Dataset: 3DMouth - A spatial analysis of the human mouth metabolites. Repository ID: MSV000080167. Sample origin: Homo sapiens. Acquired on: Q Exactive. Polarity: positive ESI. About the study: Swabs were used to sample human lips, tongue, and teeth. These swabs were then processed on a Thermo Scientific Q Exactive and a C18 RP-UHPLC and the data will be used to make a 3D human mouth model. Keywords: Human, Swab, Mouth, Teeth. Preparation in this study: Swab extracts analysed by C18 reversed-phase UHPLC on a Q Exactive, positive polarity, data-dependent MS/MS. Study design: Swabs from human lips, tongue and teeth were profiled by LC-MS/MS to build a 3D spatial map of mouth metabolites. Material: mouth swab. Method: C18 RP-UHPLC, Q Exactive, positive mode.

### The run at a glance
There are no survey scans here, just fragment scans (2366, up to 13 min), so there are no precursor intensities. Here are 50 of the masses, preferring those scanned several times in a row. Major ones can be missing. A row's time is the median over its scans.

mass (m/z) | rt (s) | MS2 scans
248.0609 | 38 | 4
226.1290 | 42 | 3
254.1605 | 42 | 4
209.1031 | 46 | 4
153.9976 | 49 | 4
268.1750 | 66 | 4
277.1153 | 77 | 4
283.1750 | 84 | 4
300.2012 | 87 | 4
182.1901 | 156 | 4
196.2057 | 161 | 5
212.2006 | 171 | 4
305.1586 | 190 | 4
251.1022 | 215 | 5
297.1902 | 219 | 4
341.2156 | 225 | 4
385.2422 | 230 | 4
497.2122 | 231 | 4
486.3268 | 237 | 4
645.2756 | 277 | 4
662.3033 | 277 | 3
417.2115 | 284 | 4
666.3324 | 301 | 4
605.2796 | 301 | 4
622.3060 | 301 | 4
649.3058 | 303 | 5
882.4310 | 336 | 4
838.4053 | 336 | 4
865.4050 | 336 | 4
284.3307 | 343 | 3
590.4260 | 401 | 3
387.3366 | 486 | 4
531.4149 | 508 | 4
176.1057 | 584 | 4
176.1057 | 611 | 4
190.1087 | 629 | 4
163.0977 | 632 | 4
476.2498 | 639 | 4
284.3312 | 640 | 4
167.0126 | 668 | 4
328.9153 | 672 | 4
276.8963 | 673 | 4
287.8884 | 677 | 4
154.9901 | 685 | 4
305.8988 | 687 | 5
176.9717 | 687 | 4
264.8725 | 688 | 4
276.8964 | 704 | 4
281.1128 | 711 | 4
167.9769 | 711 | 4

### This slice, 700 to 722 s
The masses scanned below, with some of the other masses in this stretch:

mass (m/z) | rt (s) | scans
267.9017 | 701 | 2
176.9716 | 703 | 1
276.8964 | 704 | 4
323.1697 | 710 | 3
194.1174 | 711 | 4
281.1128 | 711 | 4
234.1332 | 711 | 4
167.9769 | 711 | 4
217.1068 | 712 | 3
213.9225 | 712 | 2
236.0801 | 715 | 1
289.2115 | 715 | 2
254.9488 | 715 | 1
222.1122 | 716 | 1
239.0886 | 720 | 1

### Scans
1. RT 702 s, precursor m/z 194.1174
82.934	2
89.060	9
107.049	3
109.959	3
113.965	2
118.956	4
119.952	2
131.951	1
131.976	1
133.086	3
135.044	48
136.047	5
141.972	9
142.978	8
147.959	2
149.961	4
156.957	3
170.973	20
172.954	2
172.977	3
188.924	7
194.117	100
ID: Ion formula C11H16NO2+; adduct and structure open. (p = 0.90).
Assigned peaks: m/z 107.049 C7H7O+ (loss of C4H9NO); m/z 135.044 C8H7O2+ (loss of C3H9N); m/z 194.117 precursor

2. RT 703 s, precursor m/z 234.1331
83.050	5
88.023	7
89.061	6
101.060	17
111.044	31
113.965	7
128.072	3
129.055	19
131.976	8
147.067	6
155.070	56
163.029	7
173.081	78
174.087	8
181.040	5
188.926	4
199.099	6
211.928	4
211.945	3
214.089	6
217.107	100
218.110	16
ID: Ion formula C10H20NO5+; adduct and structure open. (p = 1.00).
Assigned peaks: m/z 83.050 C5H7O+ (loss of C5H13NO4); m/z 89.061 C4H9O2+ (loss of C6H11NO3); m/z 101.060 C5H9O2+ (loss of C5H11NO3); m/z 111.044 C6H7O2+; m/z 129.055 C6H9O3+ (loss of C4H11NO2); m/z 147.067 C6H11O4+ (loss of C4H9NO); m/z 173.081 C8H13O4+ (loss of C2H7NO); m/z 199.099 C10H15O4+ (loss of H2O + NH3); m/z 217.107 C10H17O5+ (loss of NH3)

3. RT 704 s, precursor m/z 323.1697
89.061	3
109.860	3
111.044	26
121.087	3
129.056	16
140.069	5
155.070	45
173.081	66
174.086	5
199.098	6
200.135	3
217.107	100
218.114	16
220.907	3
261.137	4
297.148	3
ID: Ion formula C14H27O8+; adduct and structure open. (p = 0.98). Likely class: Fatty Acyls.
Assigned peaks: m/z 111.044 C6H7O2+; m/z 129.056 C6H9O3+ (loss of C8H18O5); m/z 173.081 C8H13O4+ (loss of C6H14O4); m/z 217.107 C10H17O5+ (loss of C4H10O3)

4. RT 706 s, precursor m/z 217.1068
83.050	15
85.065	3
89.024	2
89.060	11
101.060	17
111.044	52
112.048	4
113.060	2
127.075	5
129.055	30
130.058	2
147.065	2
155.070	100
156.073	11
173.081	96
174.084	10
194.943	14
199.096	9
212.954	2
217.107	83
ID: Ion formula C10H17O5+; adduct and structure open. (p = 0.99).
Assigned peaks: m/z 83.050 C5H7O+ (loss of C5H10O4); m/z 89.060 C4H9O2+ (loss of C6H8O3); m/z 101.060 C5H9O2+ (loss of C5H8O3); m/z 111.044 C6H7O2+ (loss of C4H10O3); m/z 127.075 C7H11O2+ (loss of C3H6O3); m/z 129.055 C6H9O3+ (loss of C4H8O2); m/z 173.081 C8H13O4+ (loss of C2H4O); m/z 199.096 C10H15O4+ (loss of H2O); m/z 217.107 precursor

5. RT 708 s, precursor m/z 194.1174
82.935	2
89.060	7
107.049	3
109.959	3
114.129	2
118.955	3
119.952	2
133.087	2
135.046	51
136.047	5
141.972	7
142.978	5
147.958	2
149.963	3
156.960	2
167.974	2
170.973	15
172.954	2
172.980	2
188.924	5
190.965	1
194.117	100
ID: Ion formula C11H16NO2+; adduct and structure open. (p = 0.99).
Assigned peaks: m/z 107.049 C7H7O+ (loss of C4H9NO); m/z 135.046 C8H7O2+ (loss of C3H9N); m/z 194.117 precursor

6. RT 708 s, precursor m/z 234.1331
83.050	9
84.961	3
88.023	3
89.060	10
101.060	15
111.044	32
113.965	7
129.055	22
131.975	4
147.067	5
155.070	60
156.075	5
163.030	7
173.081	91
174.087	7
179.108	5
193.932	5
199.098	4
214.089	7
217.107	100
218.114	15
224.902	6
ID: Ion formula C10H20NO5+; adduct and structure open. (p = 1.00).
Assigned peaks: m/z 83.050 C5H7O+ (loss of C5H13NO4); m/z 89.060 C4H9O2+ (loss of C6H11NO3); m/z 101.060 C5H9O2+ (loss of C5H11NO3); m/z 111.044 C6H7O2+; m/z 129.055 C6H9O3+ (loss of C4H11NO2); m/z 147.067 C6H11O4+ (loss of C4H9NO); m/z 173.081 C8H13O4+ (loss of C2H7NO); m/z 199.098 C10H15O4+ (loss of H2O + NH3); m/z 217.107 C10H17O5+ (loss of NH3)

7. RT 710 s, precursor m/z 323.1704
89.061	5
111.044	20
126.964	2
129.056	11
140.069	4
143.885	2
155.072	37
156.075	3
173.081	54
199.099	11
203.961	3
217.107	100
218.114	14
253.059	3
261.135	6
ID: Ion formula C14H27O8+; adduct and structure open. (p = 0.98). Likely class: Fatty Acyls.
Assigned peaks: m/z 89.061 C4H9O2+; m/z 111.044 C6H7O2+; m/z 129.056 C6H9O3+ (loss of C8H18O5); m/z 173.081 C8H13O4+ (loss of C6H14O4); m/z 217.107 C10H17O5+ (loss of C4H10O3); m/z 261.135 C12H21O6+ (loss of C2H6O2)

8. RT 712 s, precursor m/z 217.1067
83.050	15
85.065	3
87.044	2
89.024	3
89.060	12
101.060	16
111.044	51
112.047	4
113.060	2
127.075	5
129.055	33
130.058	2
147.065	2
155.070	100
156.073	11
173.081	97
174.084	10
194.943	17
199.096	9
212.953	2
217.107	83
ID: Ion formula C10H17O5+; adduct and structure open. (p = 0.99).
Assigned peaks: m/z 83.050 C5H7O+ (loss of C5H10O4); m/z 89.060 C4H9O2+ (loss of C6H8O3); m/z 101.060 C5H9O2+ (loss of C5H8O3); m/z 111.044 C6H7O2+ (loss of C4H10O3); m/z 127.075 C7H11O2+ (loss of C3H6O3); m/z 129.055 C6H9O3+ (loss of C4H8O2); m/z 173.081 C8H13O4+ (loss of C2H4O); m/z 199.096 C10H15O4+ (loss of H2O); m/z 217.107 precursor

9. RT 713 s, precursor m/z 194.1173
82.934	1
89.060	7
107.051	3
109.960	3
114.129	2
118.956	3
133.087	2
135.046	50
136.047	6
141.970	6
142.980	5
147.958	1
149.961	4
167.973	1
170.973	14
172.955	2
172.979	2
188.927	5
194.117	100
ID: Ion formula C11H16NO2+; adduct and structure open. (p = 0.99).
Assigned peaks: m/z 107.051 C7H7O+ (loss of C4H9NO); m/z 135.046 C8H7O2+ (loss of C3H9N); m/z 194.117 precursor

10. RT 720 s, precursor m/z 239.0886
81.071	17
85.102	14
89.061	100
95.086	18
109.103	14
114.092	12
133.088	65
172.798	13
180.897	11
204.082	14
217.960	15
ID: Low-mass fragments fit 109.103 C8H13+, 95.086 C7H11+, 89.061 C4H9O2+, 85.102 C6H13+, 81.071 C6H9+. Often a marker: 89.061 (polyethylene glycol unit); isomers are possible.

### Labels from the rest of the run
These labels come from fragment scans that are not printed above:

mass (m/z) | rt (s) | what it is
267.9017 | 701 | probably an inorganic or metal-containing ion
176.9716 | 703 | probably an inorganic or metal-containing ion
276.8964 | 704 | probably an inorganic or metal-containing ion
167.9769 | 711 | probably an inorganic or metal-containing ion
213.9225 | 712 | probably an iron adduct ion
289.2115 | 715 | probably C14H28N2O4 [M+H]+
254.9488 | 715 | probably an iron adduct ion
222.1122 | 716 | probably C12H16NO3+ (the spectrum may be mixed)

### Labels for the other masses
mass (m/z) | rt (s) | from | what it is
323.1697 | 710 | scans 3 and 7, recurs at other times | C14H27O8+ (perhaps background, or a peak's tail)
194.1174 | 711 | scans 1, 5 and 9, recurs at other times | C11H16NO2+ (perhaps background, or a peak's tail)
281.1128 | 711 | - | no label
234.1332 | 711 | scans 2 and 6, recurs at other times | C10H20NO5+ (perhaps background, or a peak's tail)
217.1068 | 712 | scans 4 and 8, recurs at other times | C10H17O5+ (perhaps background, or a peak's tail)
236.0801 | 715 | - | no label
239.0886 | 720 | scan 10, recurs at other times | no label (perhaps background, or a peak's tail)